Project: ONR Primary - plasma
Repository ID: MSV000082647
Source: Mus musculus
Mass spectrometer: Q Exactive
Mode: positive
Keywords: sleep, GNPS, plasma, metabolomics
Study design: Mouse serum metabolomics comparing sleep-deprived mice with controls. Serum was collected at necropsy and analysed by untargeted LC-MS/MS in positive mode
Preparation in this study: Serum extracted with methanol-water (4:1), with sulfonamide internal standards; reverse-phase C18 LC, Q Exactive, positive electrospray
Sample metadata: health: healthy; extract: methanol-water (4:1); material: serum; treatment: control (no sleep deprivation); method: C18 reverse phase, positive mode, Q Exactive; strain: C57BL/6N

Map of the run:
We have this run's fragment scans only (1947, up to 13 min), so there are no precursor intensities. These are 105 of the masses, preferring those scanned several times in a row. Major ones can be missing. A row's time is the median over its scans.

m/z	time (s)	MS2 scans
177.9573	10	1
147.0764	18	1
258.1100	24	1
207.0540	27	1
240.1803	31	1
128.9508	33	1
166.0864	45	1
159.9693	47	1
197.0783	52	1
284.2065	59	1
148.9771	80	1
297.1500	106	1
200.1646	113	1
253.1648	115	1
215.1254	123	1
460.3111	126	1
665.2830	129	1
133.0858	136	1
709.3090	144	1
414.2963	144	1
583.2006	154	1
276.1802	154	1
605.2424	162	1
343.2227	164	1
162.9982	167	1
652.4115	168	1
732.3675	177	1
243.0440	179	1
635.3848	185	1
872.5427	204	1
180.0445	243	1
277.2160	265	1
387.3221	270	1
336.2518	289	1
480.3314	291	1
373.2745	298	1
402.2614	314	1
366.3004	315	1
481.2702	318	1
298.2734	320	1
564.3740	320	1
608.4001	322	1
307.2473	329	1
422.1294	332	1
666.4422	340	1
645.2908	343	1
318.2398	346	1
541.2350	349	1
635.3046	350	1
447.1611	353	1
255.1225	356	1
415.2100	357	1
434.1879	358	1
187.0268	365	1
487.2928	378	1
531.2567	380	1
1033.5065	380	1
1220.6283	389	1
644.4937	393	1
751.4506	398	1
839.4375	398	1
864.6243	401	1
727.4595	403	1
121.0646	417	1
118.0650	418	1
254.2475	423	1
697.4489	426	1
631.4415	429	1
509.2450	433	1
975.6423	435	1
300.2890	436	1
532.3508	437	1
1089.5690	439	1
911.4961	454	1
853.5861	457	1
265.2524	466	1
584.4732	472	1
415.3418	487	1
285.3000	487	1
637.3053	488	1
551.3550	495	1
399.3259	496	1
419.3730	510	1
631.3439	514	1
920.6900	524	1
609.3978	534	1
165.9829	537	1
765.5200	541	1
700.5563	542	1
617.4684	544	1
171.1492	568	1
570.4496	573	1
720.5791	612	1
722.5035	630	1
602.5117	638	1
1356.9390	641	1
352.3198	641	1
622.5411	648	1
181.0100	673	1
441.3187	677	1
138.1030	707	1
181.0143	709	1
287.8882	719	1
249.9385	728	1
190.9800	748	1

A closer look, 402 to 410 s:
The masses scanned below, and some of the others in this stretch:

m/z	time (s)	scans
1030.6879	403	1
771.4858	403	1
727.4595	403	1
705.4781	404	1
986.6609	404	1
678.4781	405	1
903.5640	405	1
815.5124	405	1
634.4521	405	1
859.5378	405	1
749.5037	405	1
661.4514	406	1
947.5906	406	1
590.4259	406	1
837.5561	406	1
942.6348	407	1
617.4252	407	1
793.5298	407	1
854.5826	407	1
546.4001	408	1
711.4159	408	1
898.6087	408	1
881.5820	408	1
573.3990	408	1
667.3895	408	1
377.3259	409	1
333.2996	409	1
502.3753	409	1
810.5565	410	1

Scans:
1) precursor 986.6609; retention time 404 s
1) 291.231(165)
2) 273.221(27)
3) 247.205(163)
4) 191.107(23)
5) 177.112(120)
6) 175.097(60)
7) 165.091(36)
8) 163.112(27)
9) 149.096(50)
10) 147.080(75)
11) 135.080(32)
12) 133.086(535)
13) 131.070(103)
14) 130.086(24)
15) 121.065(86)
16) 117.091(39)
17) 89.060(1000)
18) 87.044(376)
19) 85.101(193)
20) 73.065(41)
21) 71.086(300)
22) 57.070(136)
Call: Tentatively CCCCCCCCCc1ccc(OCCOCCOCCOCCOCCOCCOCCOCCOCCOCCOCCOCCOCCOCCOCCOCCOCCO)cc1 or a related isomer (C49H92O18, [M+NH4]+). Likely class: Phenol ethers.
Peak assignments: 57.070: C4H9+ | 71.086: C5H11+ | 73.065: C4H9O+ | 85.101: C6H13+ | 87.044: C4H7O2+ | 89.060: C4H9O2+ | 121.065: C8H9O+ | 131.070: C6H11O3+ | 147.080: C10H11O+ | 149.096: C10H13O+ | 175.097: C8H15O4+ | 177.112: C8H17O4+ | 247.205: C17H27O+ | 291.231: C19H31O2+
Candidates for C49H92O18 [M+NH4]+, with the chance of each: CCCCCCCCCc1ccc(OCCOCCOCCOCCOCCOCCOCCOCCOCCOCCOCCOCCOCCOCCOCCOCCOCCO)cc1 (0.37) | CCCCCCC(C)(C)c1ccc(OCCOCCOCCOCCOCCOCCOCCOCCOCCOCCOCCOCCOCCOCCOCCOCCOCCO)cc1 (0.08) | CCCCCC(C)(CC)c1ccc(OCCOCCOCCOCCOCCOCCOCCOCCOCCOCCOCCOCCOCCOCCOCCOCCOCCO)cc1 (0.07) | other (0.48)

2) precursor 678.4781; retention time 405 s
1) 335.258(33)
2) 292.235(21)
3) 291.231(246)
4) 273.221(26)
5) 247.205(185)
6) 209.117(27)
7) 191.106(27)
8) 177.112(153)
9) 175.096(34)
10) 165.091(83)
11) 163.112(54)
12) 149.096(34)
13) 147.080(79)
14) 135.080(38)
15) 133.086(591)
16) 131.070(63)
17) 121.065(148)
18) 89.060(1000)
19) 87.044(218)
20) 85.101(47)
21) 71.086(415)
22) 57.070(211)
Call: Tentatively CCCCCCCCCc1ccc(OCCOCCOCCOCCOCCOCCOCCOCCOCCOCCO)cc1 or a related isomer (C35H64O11, [M+NH4]+).
Peak assignments: 57.070: C4H9+ | 71.086: C5H11+ | 85.101: C6H13+ | 87.044: C4H7O2+ | 89.060: C4H9O2+ | 121.065: C8H9O+ | 131.070: C6H11O3+ | 147.080: C10H11O+ | 163.112: C11H15O+ | 165.091: C10H13O2+ | 177.112: C8H17O4+ | 247.205: C17H27O+ | 291.231: C19H31O2+
Candidates for C35H64O11 [M+NH4]+, with the chance of each: CCCCCCCCCc1ccc(OCCOCCOCCOCCOCCOCCOCCOCCOCCOCCO)cc1 (0.17) | CCCCCCC(C)(C)c1ccc(OCCOCCOCCOCCOCCOCCOCCOCCOCCOCCO)cc1 (0.14) | CC(C)CC(C)CC(C)c1ccc(OCCOCCOCCOCCOCCOCCOCCOCCOCCOCCO)cc1 (0.06) | other (0.63)

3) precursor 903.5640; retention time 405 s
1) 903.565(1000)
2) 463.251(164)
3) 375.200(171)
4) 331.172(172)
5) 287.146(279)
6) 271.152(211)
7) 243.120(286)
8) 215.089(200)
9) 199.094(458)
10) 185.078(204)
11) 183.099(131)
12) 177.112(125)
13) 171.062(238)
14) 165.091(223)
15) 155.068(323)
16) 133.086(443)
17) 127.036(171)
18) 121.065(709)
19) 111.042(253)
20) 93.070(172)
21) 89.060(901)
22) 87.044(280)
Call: Tentative composition C45H84NaO16+.
Peak assignments: 87.044: C4H7O2+ | 89.060: C4H9O2+ | 93.070: C7H9+ | 111.042: C4H8NaO2+ | 121.065: C8H9O+ | 127.036: C4H8NaO3+ | 155.068: C6H12NaO3+ | 165.091: C10H13O2+ | 171.062: C6H12NaO4+ | 177.112: C8H17O4+ | 183.099: C8H16NaO3+ | 185.078: C7H14NaO4+ | 199.094: C8H16NaO4+ | 215.089: C8H16NaO5+ | 243.120: C10H20NaO5+ | 271.152: C12H24NaO5+ | 287.146: C12H24NaO6+ | 331.172: C14H28NaO7+ | 375.200: C16H32NaO8+ | 463.251: C20H40NaO10+ | 903.565: precursor
Candidates for C45H84O16 [M+Na]+, with the chance of each: CCCCCCCCCc1ccc(OCCOCCOCCOCCOCCOCCOCCOCCOCCOCCOCCOCCOCCOCCOCCO)cc1 (0.19) | CCCCCCCCCc1ccccc1OCCOCCOCCOCCOCCOCCOCCOCCOCCOCCOCCOCCOCCOCCOCCO (0.03) | other (0.78)

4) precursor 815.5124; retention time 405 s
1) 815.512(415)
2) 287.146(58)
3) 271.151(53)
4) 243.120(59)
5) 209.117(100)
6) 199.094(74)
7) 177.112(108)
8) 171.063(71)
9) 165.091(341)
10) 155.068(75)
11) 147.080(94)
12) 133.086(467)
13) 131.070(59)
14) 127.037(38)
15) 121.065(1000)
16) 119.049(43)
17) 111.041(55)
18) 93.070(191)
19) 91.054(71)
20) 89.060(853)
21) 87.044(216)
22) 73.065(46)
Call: Likely formula C41H76O14 ([M+Na]+, ion C41H76NaO14+).
Peak assignments: 73.065: C4H9O+ | 87.044: C4H7O2+ | 89.060: C4H9O2+ | 91.054: C7H7+ | 93.070: C7H9+ | 111.041: C4H8NaO2+ | 119.049: C8H7O+ | 121.065: C8H9O+ | 131.070: C6H11O3+ | 147.080: C10H11O+ | 155.068: C6H12NaO3+ | 165.091: C10H13O2+ | 171.063: C6H12NaO4+ | 177.112: C8H17O4+ | 199.094: C8H16NaO4+ | 209.117: C12H17O3+ | 243.120: C10H20NaO5+ | 271.151: C12H24NaO5+ | 287.146: C12H24NaO6+ | 815.512: precursor
Candidates for C41H76O14 [M+Na]+, with the chance of each: CCCCCCCCCc1ccc(OCCOCCOCCOCCOCCOCCOCCOCCOCCOCCOCCOCCOCCO)cc1 (0.38) | CCCCCCCCCOCCOCCOCCOCCOCCOCCOCCOCCOCCOCCOCCOCCOCCOc1ccccc1 (0.07) | CCCCCCC(C)(C)c1ccc(OCCOCCOCCOCCOCCOCCOCCOCCOCCOCCOCCOCCOCCO)cc1 (0.03) | other (0.52)

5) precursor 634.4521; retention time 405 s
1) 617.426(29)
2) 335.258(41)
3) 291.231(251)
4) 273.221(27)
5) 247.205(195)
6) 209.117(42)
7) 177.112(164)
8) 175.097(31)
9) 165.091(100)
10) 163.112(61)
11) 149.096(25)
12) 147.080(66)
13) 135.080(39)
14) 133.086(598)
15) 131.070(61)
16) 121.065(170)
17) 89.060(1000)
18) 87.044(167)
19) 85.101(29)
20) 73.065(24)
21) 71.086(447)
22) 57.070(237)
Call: C33H60O10, seen as [M+NH4]+. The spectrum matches Nonoxynol-9, CCCCCCCCCc1ccc(OCCOCCOCCOCCOCCOCCOCCOCCOCCO)cc1 (MSI level 2). A positional isomer or stereoisomer could give the same spectrum.
Peak assignments: 57.070: C4H9+ from *CCCC | 71.086: C5H11+ from *CCCCC | 85.101: C6H13+ from *CCCCCC | 87.044: C4H7O2+ | 89.060: C4H9O2+ from *CCOCCO | 121.065: C8H9O+ | 131.070: C6H11O3+ | 135.080: C9H11O+ | 147.080: C10H11O+ | 149.096: C10H13O+ | 163.112: C11H15O+ | 165.091: C10H13O2+ | 175.097: C8H15O4+ | 177.112: C8H17O4+ from *CCOCCOCCOCCO | 209.117: C12H17O3+ | 247.205: C17H27O+ from *CCOc1ccc(CCCCCCCCC)cc1 | 273.221: C19H29O+ | 291.231: C19H31O2+ from *CCOCCOc1ccc(CCCCCCCCC)cc1 | 335.258: C21H35O3+ from *CCOCCOCCOc1ccc(CCCCCCCCC)cc1 | 617.426: C33H61O10+

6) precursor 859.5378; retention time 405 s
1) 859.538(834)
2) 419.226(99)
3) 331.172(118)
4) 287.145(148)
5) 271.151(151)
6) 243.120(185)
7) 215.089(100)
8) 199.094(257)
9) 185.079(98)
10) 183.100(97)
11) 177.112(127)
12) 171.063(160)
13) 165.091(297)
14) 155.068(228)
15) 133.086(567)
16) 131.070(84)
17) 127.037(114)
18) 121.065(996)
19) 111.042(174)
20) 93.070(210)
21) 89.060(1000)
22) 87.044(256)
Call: Likely formula C43H80O15 ([M+Na]+, ion C43H80NaO15+).
Peak assignments: 87.044: C4H7O2+ | 89.060: C4H9O2+ | 93.070: C7H9+ | 111.042: C4H8NaO2+ | 121.065: C8H9O+ | 127.037: C4H8NaO3+ | 131.070: C6H11O3+ | 155.068: C6H12NaO3+ | 165.091: C10H13O2+ | 171.063: C6H12NaO4+ | 177.112: C8H17O4+ | 183.100: C8H16NaO3+ | 185.079: C7H14NaO4+ | 199.094: C8H16NaO4+ | 215.089: C8H16NaO5+ | 243.120: C10H20NaO5+ | 271.151: C12H24NaO5+ | 331.172: C14H28NaO7+ | 419.226: C18H36NaO9+ | 859.538: precursor
Candidates for C43H80O15 [M+Na]+, with the chance of each: CCCCCCCCCc1ccc(OCCOCCOCCOCCOCCOCCOCCOCCOCCOCCOCCOCCOCCOCCO)cc1 (0.49) | CCCCCCC(C)(C)c1ccc(OCCOCCOCCOCCOCCOCCOCCOCCOCCOCCOCCOCCOCCOCCO)cc1 (0.04) | other (0.47)

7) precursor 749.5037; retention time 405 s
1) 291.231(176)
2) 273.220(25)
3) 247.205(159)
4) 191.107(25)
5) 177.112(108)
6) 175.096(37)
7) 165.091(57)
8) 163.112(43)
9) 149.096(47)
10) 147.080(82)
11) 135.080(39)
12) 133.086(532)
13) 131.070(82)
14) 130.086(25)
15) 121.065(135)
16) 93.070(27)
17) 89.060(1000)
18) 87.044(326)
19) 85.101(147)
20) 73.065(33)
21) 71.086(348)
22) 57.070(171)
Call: Tentatively CCCCCCCCCc1ccc(OCCOCCOCCOCCOCCOCCOCCOCCOCCOCCOCCOCCO)cc1 or a related isomer (C39H72O13, [M+H]+).
Peak assignments: 57.070: C4H9+ | 71.086: C5H11+ | 85.101: C6H13+ | 87.044: C4H7O2+ | 89.060: C4H9O2+ | 121.065: C8H9O+ | 131.070: C6H11O3+ | 147.080: C10H11O+ | 149.096: C10H13O+ | 163.112: C11H15O+ | 165.091: C10H13O2+ | 177.112: C8H17O4+ | 247.205: C17H27O+ | 291.231: C19H31O2+
Candidates for C39H72O13 [M+H]+, with the chance of each: CCCCCCCCCc1ccc(OCCOCCOCCOCCOCCOCCOCCOCCOCCOCCOCCOCCO)cc1 (0.38) | other (0.62)

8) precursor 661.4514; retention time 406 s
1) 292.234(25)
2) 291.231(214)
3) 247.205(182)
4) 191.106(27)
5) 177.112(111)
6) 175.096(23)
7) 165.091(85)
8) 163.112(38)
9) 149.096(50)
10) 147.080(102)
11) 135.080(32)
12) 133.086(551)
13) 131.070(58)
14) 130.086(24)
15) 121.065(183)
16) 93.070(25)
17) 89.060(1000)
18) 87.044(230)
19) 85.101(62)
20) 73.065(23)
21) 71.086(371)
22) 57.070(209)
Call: Elutes with scan 2, and together they fit one molecule, C35H64O11, as [M+NH4]+ there and [M+H]+ here. Tentatively CCCCCCCCCc1ccc(OCCOCCOCCOCCOCCOCCOCCOCCOCCOCCO)cc1 or a related isomer (C35H64O11, [M+H]+). Likely class: Phenol ethers.
Peak assignments: 57.070: C4H9+ | 71.086: C5H11+ | 85.101: C6H13+ | 87.044: C4H7O2+ | 89.060: C4H9O2+ | 121.065: C8H9O+ | 131.070: C6H11O3+ | 147.080: C10H11O+ | 149.096: C10H13O+ | 165.091: C10H13O2+ | 177.112: C8H17O4+ | 247.205: C17H27O+ | 291.231: C19H31O2+
Candidates for C35H64O11 [M+H]+, with the chance of each: CCCCCCCCCc1ccc(OCCOCCOCCOCCOCCOCCOCCOCCOCCOCCO)cc1 (0.41) | CCCCCCCCCc1ccccc1OCCOCCOCCOCCOCCOCCOCCOCCOCCOCCO (0.04) | other (0.55)

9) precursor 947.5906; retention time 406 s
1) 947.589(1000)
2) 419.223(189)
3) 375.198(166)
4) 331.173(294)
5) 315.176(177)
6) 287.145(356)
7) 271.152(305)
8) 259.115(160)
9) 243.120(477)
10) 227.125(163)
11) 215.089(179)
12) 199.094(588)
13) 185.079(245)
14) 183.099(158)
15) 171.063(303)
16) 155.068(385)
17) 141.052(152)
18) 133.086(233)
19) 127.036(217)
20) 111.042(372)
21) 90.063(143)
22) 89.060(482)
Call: Tentatively CCCCCCCCCc1ccc(OCCOCCOCCOCCOCCOCCOCCOCCOCCOCCOCCOCCOCCOCCOCCOCCO)cc1 or a related isomer (C47H88O17, [M+Na]+). This ion alone may not settle the call.
Peak assignments: 89.060: C4H9O2+ | 111.042: C4H8NaO2+ | 127.036: C4H8NaO3+ | 141.052: C5H10NaO3+ | 155.068: C6H12NaO3+ | 171.063: C6H12NaO4+ | 183.099: C8H16NaO3+ | 185.079: C7H14NaO4+ | 199.094: C8H16NaO4+ | 215.089: C8H16NaO5+ | 227.125: C10H20NaO4+ | 243.120: C10H20NaO5+ | 259.115: C10H20NaO6+ | 271.152: C12H24NaO5+ | 331.173: C14H28NaO7+ | 375.198: C16H32NaO8+ | 419.223: C27H31O4+ | 947.589: precursor

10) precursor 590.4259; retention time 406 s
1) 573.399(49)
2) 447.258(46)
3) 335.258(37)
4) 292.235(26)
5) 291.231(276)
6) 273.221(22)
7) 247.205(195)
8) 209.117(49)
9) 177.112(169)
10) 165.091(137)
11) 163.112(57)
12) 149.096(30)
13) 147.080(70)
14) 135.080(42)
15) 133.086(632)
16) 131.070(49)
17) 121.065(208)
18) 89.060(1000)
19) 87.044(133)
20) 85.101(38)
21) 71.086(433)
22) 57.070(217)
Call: Tentatively CCCCCCCCCc1ccc(OCCOCCOCCOCCOCCOCCOCCOCCO)cc1 or a related isomer (C31H56O9, [M+NH4]+). Likely class: Phenol ethers.
Peak assignments: 57.070: C4H9+ | 71.086: C5H11+ | 87.044: C4H7O2+ | 121.065: C8H9O+ | 131.070: C6H11O3+ | 135.080: C9H11O+ | 147.080: C10H11O+ | 163.112: C11H15O+ | 165.091: C10H13O2+ | 209.117: C12H17O3+ | 247.205: C17H27O+ | 291.231: C19H31O2+ | 447.258: C22H39O9+ | 573.399: C31H57O9+
Candidates for C31H56O9 [M+NH4]+, with the chance of each: CCCCCCCCCc1ccc(OCCOCCOCCOCCOCCOCCOCCOCCO)cc1 (0.30) | CCCCCCC(C)(C)c1ccc(OCCOCCOCCOCCOCCOCCOCCOCCO)cc1 (0.20) | other (0.50)

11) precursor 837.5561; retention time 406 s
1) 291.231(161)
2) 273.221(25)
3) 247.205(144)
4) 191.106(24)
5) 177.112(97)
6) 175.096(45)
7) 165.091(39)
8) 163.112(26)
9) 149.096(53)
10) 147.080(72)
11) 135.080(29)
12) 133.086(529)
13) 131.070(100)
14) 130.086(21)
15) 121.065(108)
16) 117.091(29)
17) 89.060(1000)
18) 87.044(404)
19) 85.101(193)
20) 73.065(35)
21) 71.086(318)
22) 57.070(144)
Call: Comes out with scan 6, and the two masses fit one molecule, C43H80O15, as [M+Na]+ there and [M+H]+ here. Tentatively CCCCCCCCCc1ccc(OCCOCCOCCOCCOCCOCCOCCOCCOCCOCCOCCOCCOCCOCCO)cc1 or a related isomer (C43H80O15, [M+H]+). Likely class: Phenol ethers.
Peak assignments: 57.070: C4H9+ | 71.086: C5H11+ | 85.101: C6H13+ | 87.044: C4H7O2+ | 89.060: C4H9O2+ | 121.065: C8H9O+ | 131.070: C6H11O3+ | 147.080: C10H11O+ | 149.096: C10H13O+ | 175.096: C8H15O4+ | 177.112: C8H17O4+ | 247.205: C17H27O+ | 291.231: C19H31O2+
Candidates for C43H80O15 [M+H]+, with the chance of each: CCCCCCCCCc1ccc(OCCOCCOCCOCCOCCOCCOCCOCCOCCOCCOCCOCCOCCOCCO)cc1 (0.42) | CCC(C)CCC(CC)c1ccc(OCCOCCOCCOCCOCCOCCOCCOCCOCCOCCOCCOCCOCCOCCO)cc1 (0.03) | other (0.55)

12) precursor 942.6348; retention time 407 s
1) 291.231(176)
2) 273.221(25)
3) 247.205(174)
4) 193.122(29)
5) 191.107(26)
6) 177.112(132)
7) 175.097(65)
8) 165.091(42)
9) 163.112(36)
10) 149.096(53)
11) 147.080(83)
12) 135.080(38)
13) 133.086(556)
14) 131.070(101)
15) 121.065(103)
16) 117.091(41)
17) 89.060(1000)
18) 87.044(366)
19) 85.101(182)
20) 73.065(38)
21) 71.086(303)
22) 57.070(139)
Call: Elutes with scan 9, and together they fit one molecule, C47H88O17, as [M+Na]+ there and [M+NH4]+ here. Tentatively CCCCCCCCCc1ccc(OCCOCCOCCOCCOCCOCCOCCOCCOCCOCCOCCOCCOCCOCCOCCOCCO)cc1 or a related isomer (C47H88O17, [M+NH4]+).
Peak assignments: 57.070: C4H9+ | 71.086: C5H11+ | 85.101: C6H13+ | 87.044: C4H7O2+ | 89.060: C4H9O2+ | 117.091: C6H13O2+ | 121.065: C8H9O+ | 131.070: C6H11O3+ | 147.080: C10H11O+ | 149.096: C10H13O+ | 165.091: C10H13O2+ | 175.097: C8H15O4+ | 177.112: C8H17O4+ | 247.205: C17H27O+ | 291.231: C19H31O2+
Candidates for C47H88O17 [M+NH4]+, with the chance of each: CCCCCCCCCc1ccc(OCCOCCOCCOCCOCCOCCOCCOCCOCCOCCOCCOCCOCCOCCOCCOCCO)cc1 (0.37) | CCCCCCC(C)(C)c1ccc(OCCOCCOCCOCCOCCOCCOCCOCCOCCOCCOCCOCCOCCOCCOCCOCCO)cc1 (0.07) | CCCCCC(C)(CC)c1ccc(OCCOCCOCCOCCOCCOCCOCCOCCOCCOCCOCCOCCOCCOCCOCCOCCO)cc1 (0.06) | CCCC(C)(CC(C)C)c1ccc(OCCOCCOCCOCCOCCOCCOCCOCCOCCOCCOCCOCCOCCOCCOCCOCCO)cc1 (0.06) | other (0.44)

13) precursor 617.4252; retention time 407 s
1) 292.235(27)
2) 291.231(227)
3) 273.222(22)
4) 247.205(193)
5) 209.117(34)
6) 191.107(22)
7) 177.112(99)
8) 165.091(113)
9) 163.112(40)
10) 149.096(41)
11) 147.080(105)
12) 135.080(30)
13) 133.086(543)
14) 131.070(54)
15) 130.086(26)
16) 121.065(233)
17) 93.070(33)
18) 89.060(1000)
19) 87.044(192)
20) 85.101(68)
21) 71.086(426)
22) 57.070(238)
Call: Appears at about the same time as scan 5, and the two masses fit one molecule, C33H60O10, as [M+NH4]+ there and [M+H]+ here. [M+H]+ of C33H60O10, probably Nonoxynol-9, CCCCCCCCCc1ccc(OCCOCCOCCOCCOCCOCCOCCOCCOCCO)cc1.
Peak assignments: 57.070: C4H9+ from *CCCC | 71.086: C5H11+ from *CCCCC | 85.101: C6H13+ from *CCCCCC | 87.044: C4H7O2+ | 89.060: C4H9O2+ from *CCOCCO | 121.065: C8H9O+ | 131.070: C6H11O3+ | 147.080: C10H11O+ | 149.096: C10H13O+ | 165.091: C10H13O2+ | 177.112: C8H17O4+ from *CCOCCOCCOCCO | 247.205: C17H27O+ from *CCOc1ccc(CCCCCCCCC)cc1 | 291.231: C19H31O2+ from *CCOCCOc1ccc(CCCCCCCCC)cc1
Candidates for C33H60O10 [M+H]+, with the chance of each: Nonoxynol-9, CCCCCCCCCc1ccc(OCCOCCOCCOCCOCCOCCOCCOCCOCCO)cc1 (0.75) | CCC(C)CC(C)(CC)c1ccc(OCCOCCOCCOCCOCCOCCOCCOCCOCCO)cc1 (0.04) | other (0.21)

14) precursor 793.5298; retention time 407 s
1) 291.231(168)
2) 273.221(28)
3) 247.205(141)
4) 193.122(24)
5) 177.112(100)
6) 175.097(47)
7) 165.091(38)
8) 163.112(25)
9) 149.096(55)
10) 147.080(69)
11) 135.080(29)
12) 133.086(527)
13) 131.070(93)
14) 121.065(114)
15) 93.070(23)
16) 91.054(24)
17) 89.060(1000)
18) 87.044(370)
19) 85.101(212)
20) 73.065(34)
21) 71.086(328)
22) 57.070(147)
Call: Appears at about the same time as scan 4, and together they fit one molecule, C41H76O14, as [M+Na]+ there and [M+H]+ here. Tentatively CCCCCCCCCc1ccc(OCCOCCOCCOCCOCCOCCOCCOCCOCCOCCOCCOCCOCCO)cc1 or a related isomer (C41H76O14, [M+H]+).
Peak assignments: 57.070: C4H9+ | 71.086: C5H11+ | 85.101: C6H13+ | 87.044: C4H7O2+ | 89.060: C4H9O2+ | 121.065: C8H9O+ | 131.070: C6H11O3+ | 147.080: C10H11O+ | 149.096: C10H13O+ | 175.097: C8H15O4+ | 177.112: C8H17O4+ | 247.205: C17H27O+ | 291.231: C19H31O2+
Candidates for C41H76O14 [M+H]+, with the chance of each: CCCCCCCCCc1ccc(OCCOCCOCCOCCOCCOCCOCCOCCOCCOCCOCCOCCOCCO)cc1 (0.31) | CCC(C)CCC(CC)c1ccc(OCCOCCOCCOCCOCCOCCOCCOCCOCCOCCOCCOCCOCCO)cc1 (0.05) | CCCCCCC(C)(C)c1ccc(OCCOCCOCCOCCOCCOCCOCCOCCOCCOCCOCCOCCOCCO)cc1 (0.03) | other (0.61)

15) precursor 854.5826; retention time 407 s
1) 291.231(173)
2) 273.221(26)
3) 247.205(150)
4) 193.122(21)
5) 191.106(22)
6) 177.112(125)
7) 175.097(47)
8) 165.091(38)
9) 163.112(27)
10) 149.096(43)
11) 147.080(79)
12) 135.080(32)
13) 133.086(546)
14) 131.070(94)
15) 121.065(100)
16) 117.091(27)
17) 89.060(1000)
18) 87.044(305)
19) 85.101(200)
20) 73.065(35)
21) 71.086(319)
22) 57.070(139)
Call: Appears at about the same time as scan 11, and the two masses fit one molecule, C43H80O15, as [M+H]+ there and [M+NH4]+ here. Tentatively CCCCCCCCCc1ccc(OCCOCCOCCOCCOCCOCCOCCOCCOCCOCCOCCOCCOCCOCCO)cc1 or a related isomer (C43H80O15, [M+NH4]+).
Peak assignments: 57.070: C4H9+ | 71.086: C5H11+ | 85.101: C6H13+ | 87.044: C4H7O2+ | 89.060: C4H9O2+ | 121.065: C8H9O+ | 131.070: C6H11O3+ | 147.080: C10H11O+ | 149.096: C10H13O+ | 175.097: C8H15O4+ | 177.112: C8H17O4+ | 247.205: C17H27O+ | 291.231: C19H31O2+
Candidates for C43H80O15 [M+NH4]+, with the chance of each: CCCCCCCCCc1ccc(OCCOCCOCCOCCOCCOCCOCCOCCOCCOCCOCCOCCOCCOCCO)cc1 (0.33) | CCC(C)CCC(CC)c1ccc(OCCOCCOCCOCCOCCOCCOCCOCCOCCOCCOCCOCCOCCOCCO)cc1 (0.06) | CCCCCCC(C)(C)c1ccc(OCCOCCOCCOCCOCCOCCOCCOCCOCCOCCOCCOCCOCCOCCO)cc1 (0.04) | other (0.57)

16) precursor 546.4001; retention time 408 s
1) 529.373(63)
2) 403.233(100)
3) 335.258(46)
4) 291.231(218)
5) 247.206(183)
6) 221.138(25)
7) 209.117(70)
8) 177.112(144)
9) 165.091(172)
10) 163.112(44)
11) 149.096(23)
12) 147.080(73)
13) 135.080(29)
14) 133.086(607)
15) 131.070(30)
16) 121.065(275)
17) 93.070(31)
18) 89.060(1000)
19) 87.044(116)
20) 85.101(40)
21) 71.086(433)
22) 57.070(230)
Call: Tentatively CCCCCCCCCc1ccc(OCCOCCOCCOCCOCCOCCOCCO)cc1 or a related isomer (C29H52O8, [M+NH4]+).
Peak assignments: 57.070: C4H9+ | 71.086: C5H11+ | 85.101: C6H13+ | 87.044: C4H7O2+ | 121.065: C8H9O+ | 147.080: C10H11O+ | 163.112: C11H15O+ | 165.091: C10H13O2+ | 209.117: C12H17O3+ | 247.206: C17H27O+ | 291.231: C19H31O2+ | 403.233: C20H35O8+ | 529.373: C29H53O8+
Candidates for C29H52O8 [M+NH4]+, with the chance of each: CCCCCCCCCc1ccc(OCCOCCOCCOCCOCCOCCOCCO)cc1 (0.19) | CCCCCCC(C)(C)c1ccc(OCCOCCOCCOCCOCCOCCOCCO)cc1 (0.18) | other (0.63)

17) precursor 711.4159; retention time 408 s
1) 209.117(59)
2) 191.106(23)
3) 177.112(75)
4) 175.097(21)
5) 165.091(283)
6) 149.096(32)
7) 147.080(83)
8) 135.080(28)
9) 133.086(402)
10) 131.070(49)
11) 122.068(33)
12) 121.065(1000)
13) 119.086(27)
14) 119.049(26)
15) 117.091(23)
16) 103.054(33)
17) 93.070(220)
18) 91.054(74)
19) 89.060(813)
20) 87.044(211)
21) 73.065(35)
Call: [M+H]+ of C34H62O15; best candidate, uncertain: OCCOCCOCCOCCOCCOCCOCCOCCOCCOCCOCCOCCOCCOCCOc1ccccc1. Likely class: Phenol ethers.
Peak assignments: 87.044: C4H7O2+ | 89.060: C4H9O2+ | 91.054: C7H7+ | 93.070: C7H9+ | 121.065: C8H9O+ | 131.070: C6H11O3+ | 147.080: C10H11O+ | 165.091: C10H13O2+ | 177.112: C8H17O4+ | 209.117: C12H17O3+
Candidates for C34H62O15 [M+H]+, with the chance of each: OCCOCCOCCOCCOCCOCCOCCOCCOCCOCCOCCOCCOCCOCCOc1ccccc1 (0.63) | other (0.37)

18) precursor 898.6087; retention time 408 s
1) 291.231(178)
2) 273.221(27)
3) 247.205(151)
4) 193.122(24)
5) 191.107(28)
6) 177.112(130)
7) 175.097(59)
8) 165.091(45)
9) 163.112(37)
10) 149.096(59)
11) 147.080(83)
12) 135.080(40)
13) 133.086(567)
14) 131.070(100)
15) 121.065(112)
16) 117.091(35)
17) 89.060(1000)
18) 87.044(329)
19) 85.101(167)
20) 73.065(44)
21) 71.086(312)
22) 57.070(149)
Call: Tentatively CCCCCCCCCc1ccc(OCCOCCOCCOCCOCCOCCOCCOCCOCCOCCOCCOCCOCCOCCOCCO)cc1 or a related isomer (C45H84O16, [M+NH4]+).
Peak assignments: 57.070: C4H9+ | 71.086: C5H11+ | 73.065: C4H9O+ | 85.101: C6H13+ | 87.044: C4H7O2+ | 89.060: C4H9O2+ | 121.065: C8H9O+ | 131.070: C6H11O3+ | 135.080: C9H11O+ | 147.080: C10H11O+ | 149.096: C10H13O+ | 165.091: C10H13O2+ | 175.097: C8H15O4+ | 177.112: C8H17O4+ | 247.205: C17H27O+ | 291.231: C19H31O2+
Candidates for C45H84O16 [M+NH4]+, with the chance of each: CCCCCCCCCc1ccc(OCCOCCOCCOCCOCCOCCOCCOCCOCCOCCOCCOCCOCCOCCOCCO)cc1 (0.39) | CCC(C)CCC(CC)c1ccc(OCCOCCOCCOCCOCCOCCOCCOCCOCCOCCOCCOCCOCCOCCOCCO)cc1 (0.04) | other (0.57)

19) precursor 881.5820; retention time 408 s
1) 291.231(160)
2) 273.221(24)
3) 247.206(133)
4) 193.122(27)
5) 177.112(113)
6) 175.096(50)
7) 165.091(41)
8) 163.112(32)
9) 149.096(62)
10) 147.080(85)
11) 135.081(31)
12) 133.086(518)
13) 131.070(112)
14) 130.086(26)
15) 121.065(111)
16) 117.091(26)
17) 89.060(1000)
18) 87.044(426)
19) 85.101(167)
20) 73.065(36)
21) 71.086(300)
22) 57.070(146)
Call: Elutes with scan 18, and together they fit one molecule, C45H84O16, as [M+NH4]+ there and [M+H]+ here. Tentatively CCCCCCCCCc1ccc(OCCOCCOCCOCCOCCOCCOCCOCCOCCOCCOCCOCCOCCOCCOCCO)cc1 or a related isomer (C45H84O16, [M+H]+).
Peak assignments: 57.070: C4H9+ | 71.086: C5H11+ | 85.101: C6H13+ | 87.044: C4H7O2+ | 89.060: C4H9O2+ | 121.065: C8H9O+ | 131.070: C6H11O3+ | 147.080: C10H11O+ | 149.096: C10H13O+ | 165.091: C10H13O2+ | 175.096: C8H15O4+ | 177.112: C8H17O4+ | 247.206: C17H27O+ | 291.231: C19H31O2+
Candidates for C45H84O16 [M+H]+, with the chance of each: CCCCCCCCCc1ccc(OCCOCCOCCOCCOCCOCCOCCOCCOCCOCCOCCOCCOCCOCCOCCO)cc1 (0.41) | CCC(C)CCC(CC)c1ccc(OCCOCCOCCOCCOCCOCCOCCOCCOCCOCCOCCOCCOCCOCCOCCO)cc1 (0.04) | other (0.55)

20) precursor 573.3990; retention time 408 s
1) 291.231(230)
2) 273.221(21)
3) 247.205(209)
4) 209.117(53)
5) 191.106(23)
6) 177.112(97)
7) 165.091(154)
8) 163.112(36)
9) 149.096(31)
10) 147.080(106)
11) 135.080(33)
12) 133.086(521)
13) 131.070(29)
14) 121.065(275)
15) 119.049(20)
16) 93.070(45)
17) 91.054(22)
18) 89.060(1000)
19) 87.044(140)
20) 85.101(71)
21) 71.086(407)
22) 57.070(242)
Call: Elutes with scan 10, and the two masses fit one molecule, C31H56O9, as [M+NH4]+ there and [M+H]+ here. Tentatively CCCCCCCCCc1ccc(OCCOCCOCCOCCOCCOCCOCCOCCO)cc1 or a related isomer (C31H56O9, [M+H]+).
Peak assignments: 57.070: C4H9+ | 71.086: C5H11+ | 85.101: C6H13+ | 87.044: C4H7O2+ | 93.070: C7H9+ | 121.065: C8H9O+ | 147.080: C10H11O+ | 165.091: C10H13O2+ | 209.117: C12H17O3+ | 247.205: C17H27O+ | 291.231: C19H31O2+
Candidates for C31H56O9 [M+H]+, with the chance of each: CCCCCCCCCc1ccc(OCCOCCOCCOCCOCCOCCOCCOCCO)cc1 (0.36) | CCCCCCC(C)(C)c1ccc(OCCOCCOCCOCCOCCOCCOCCOCCO)cc1 (0.04) | CCCCC(CCCC)c1ccc(OCCOCCOCCOCCOCCOCCOCCOCCO)cc1 (0.03) | other (0.57)

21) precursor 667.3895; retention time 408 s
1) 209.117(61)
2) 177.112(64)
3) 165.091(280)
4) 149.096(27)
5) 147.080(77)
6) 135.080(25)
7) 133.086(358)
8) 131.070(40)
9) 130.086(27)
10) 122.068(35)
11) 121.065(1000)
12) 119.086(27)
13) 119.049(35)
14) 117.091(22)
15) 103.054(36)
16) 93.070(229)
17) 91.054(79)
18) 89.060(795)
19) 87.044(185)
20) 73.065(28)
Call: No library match. Ranked ion formulas (unconfirmed): C32H59O14+ 0.77. If right, neutral C32H58O14, [M+H]+. If C32H59O14+: peaks explained: 209.117 C12H17O3+, 177.112 C8H17O4+, 165.091 C10H13O2+, 147.080 C10H11O+, 131.070 C6H11O3+, 121.065 C8H9O+, 93.070 C7H9+, 91.054 C7H7+, 89.060 C4H9O2+, 87.044 C4H7O2+.

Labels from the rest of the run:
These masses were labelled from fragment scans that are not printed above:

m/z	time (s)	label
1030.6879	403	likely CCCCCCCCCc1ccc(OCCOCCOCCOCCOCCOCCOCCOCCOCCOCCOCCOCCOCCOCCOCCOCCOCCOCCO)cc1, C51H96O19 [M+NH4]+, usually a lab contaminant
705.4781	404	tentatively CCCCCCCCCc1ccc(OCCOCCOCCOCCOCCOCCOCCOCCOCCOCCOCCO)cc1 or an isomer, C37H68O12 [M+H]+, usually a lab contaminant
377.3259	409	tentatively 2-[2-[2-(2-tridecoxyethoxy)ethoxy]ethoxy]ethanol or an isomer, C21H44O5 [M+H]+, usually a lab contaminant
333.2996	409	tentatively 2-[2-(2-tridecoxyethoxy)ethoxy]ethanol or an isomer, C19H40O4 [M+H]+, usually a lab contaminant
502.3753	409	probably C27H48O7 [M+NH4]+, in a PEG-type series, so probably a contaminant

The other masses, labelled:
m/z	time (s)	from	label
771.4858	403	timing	probably [M+Na]+ of the molecule that gives 749.5037 (C39H72O13), usually a lab contaminant
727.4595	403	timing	probably [M+Na]+ of the molecule that gives 705.4781 (C37H68O12), usually a lab contaminant
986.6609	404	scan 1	tentatively CCCCCCCCCc1ccc(OCCOCCOCCOCCOCCOCCOCCOCCOCCOCCOCCOCCOCCOCCOCCOCCOCCO)cc1 or an isomer, C49H92O18 [M+NH4]+, usually a lab contaminant
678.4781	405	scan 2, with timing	probably [M+NH4]+ of the molecule that gives 661.4514 (C35H64O11), usually a lab contaminant
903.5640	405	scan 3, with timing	probably [M+Na]+ of the molecule that gives 881.5820 (C45H84O16), usually a lab contaminant
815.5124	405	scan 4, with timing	probably [M+Na]+ of the molecule that gives 793.5298 (C41H76O14), usually a lab contaminant
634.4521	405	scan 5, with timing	probably [M+NH4]+ of the molecule that gives 617.4252 (likely Nonoxynol-9), usually a lab contaminant
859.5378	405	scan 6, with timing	probably [M+Na]+ of the molecule that gives 837.5561 (C43H80O15), usually a lab contaminant
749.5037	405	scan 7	tentatively CCCCCCCCCc1ccc(OCCOCCOCCOCCOCCOCCOCCOCCOCCOCCOCCOCCO)cc1 or an isomer, C39H72O13 [M+H]+, usually a lab contaminant
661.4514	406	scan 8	tentatively CCCCCCCCCc1ccc(OCCOCCOCCOCCOCCOCCOCCOCCOCCOCCO)cc1 or an isomer, C35H64O11 [M+H]+, usually a lab contaminant
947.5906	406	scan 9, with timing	probably [M+Na]+ of the molecule that gives 942.6348 (C47H88O17), usually a lab contaminant
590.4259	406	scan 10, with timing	probably [M+NH4]+ of the molecule that gives 573.3990 (tentatively CCCCCCCCCc1ccc(OCCOCCOCCOCCOCCOCCOCCOCCO)cc1 or an isomer), usually a lab contaminant
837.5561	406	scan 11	tentatively CCCCCCCCCc1ccc(OCCOCCOCCOCCOCCOCCOCCOCCOCCOCCOCCOCCOCCOCCO)cc1 or an isomer, C43H80O15 [M+H]+, usually a lab contaminant
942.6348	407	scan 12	tentatively CCCCCCCCCc1ccc(OCCOCCOCCOCCOCCOCCOCCOCCOCCOCCOCCOCCOCCOCCOCCOCCO)cc1 or an isomer, C47H88O17 [M+NH4]+, usually a lab contaminant
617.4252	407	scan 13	likely Nonoxynol-9, C33H60O10 [M+H]+, usually a lab contaminant
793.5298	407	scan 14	tentatively CCCCCCCCCc1ccc(OCCOCCOCCOCCOCCOCCOCCOCCOCCOCCOCCOCCOCCO)cc1 or an isomer, C41H76O14 [M+H]+, usually a lab contaminant
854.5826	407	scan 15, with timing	probably [M+NH4]+ of the molecule that gives 837.5561 (C43H80O15), usually a lab contaminant
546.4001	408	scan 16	tentatively CCCCCCCCCc1ccc(OCCOCCOCCOCCOCCOCCOCCO)cc1 or an isomer, C29H52O8 [M+NH4]+, usually a lab contaminant
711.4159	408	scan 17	tentatively OCCOCCOCCOCCOCCOCCOCCOCCOCCOCCOCCOCCOCCOCCOc1ccccc1, C34H62O15 [M+H]+, usually a lab contaminant
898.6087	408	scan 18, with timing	probably [M+NH4]+ of the molecule that gives 881.5820 (C45H84O16), usually a lab contaminant
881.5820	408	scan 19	tentatively CCCCCCCCCc1ccc(OCCOCCOCCOCCOCCOCCOCCOCCOCCOCCOCCOCCOCCOCCOCCO)cc1 or an isomer, C45H84O16 [M+H]+, usually a lab contaminant
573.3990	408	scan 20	tentatively CCCCCCCCCc1ccc(OCCOCCOCCOCCOCCOCCOCCOCCO)cc1 or an isomer, C31H56O9 [M+H]+, usually a lab contaminant
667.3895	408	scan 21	not assigned
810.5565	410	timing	probably [M+NH4]+ of the molecule that gives 793.5298 (C41H76O14), usually a lab contaminant

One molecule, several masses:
- At 404 s, 2 masses probably come from one molecule, tentatively CCCCCCCCCc1ccc(OCCOCCOCCOCCOCCOCCOCCOCCOCCOCCOCCO)cc1 or an isomer (C37H68O12), usually a lab contaminant: 705.4781 [M+H]+ and 727.4595 [M+Na]+.
- At 405 s, 2 masses probably come from one molecule, tentatively CCCCCCCCCc1ccc(OCCOCCOCCOCCOCCOCCOCCOCCOCCOCCOCCOCCO)cc1 or an isomer (C39H72O13), usually a lab contaminant: 749.5037 [M+H]+ and 771.4858 [M+Na]+.
- At 406 s, 2 masses probably come from one molecule, tentatively CCCCCCCCCc1ccc(OCCOCCOCCOCCOCCOCCOCCOCCOCCOCCO)cc1 or an isomer (C35H64O11), usually a lab contaminant: 661.4514 [M+H]+ and 678.4781 [M+NH4]+.
- At 406 s, 3 masses probably come from one molecule, tentatively CCCCCCCCCc1ccc(OCCOCCOCCOCCOCCOCCOCCOCCOCCOCCOCCOCCOCCOCCO)cc1 or an isomer (C43H80O15), usually a lab contaminant: 837.5561 [M+H]+, 859.5378 [M+Na]+ and 854.5826 [M+NH4]+.
- At 407 s, 2 masses probably come from one molecule, tentatively CCCCCCCCCc1ccc(OCCOCCOCCOCCOCCOCCOCCOCCOCCOCCOCCOCCOCCOCCOCCOCCO)cc1 or an isomer (C47H88O17), usually a lab contaminant: 942.6348 [M+NH4]+ and 947.5906 [M+Na]+.
- At 407 s, 2 masses probably come from one molecule, likely Nonoxynol-9 (C33H60O10), usually a lab contaminant: 617.4252 [M+H]+ and 634.4521 [M+NH4]+.
- At 407 s, 3 masses probably come from one molecule, tentatively CCCCCCCCCc1ccc(OCCOCCOCCOCCOCCOCCOCCOCCOCCOCCOCCOCCOCCO)cc1 or an isomer (C41H76O14), usually a lab contaminant: 793.5298 [M+H]+, 815.5124 [M+Na]+ and 810.5565 [M+NH4]+.
- At 408 s, 3 masses probably come from one molecule, tentatively CCCCCCCCCc1ccc(OCCOCCOCCOCCOCCOCCOCCOCCOCCOCCOCCOCCOCCOCCOCCO)cc1 or an isomer (C45H84O16), usually a lab contaminant: 881.5820 [M+H]+, 903.5640 [M+Na]+ and 898.6087 [M+NH4]+.
- At 408 s, 2 masses probably come from one molecule, tentatively CCCCCCCCCc1ccc(OCCOCCOCCOCCOCCOCCOCCOCCO)cc1 or an isomer (C31H56O9), usually a lab contaminant: 573.3990 [M+H]+ and 590.4259 [M+NH4]+.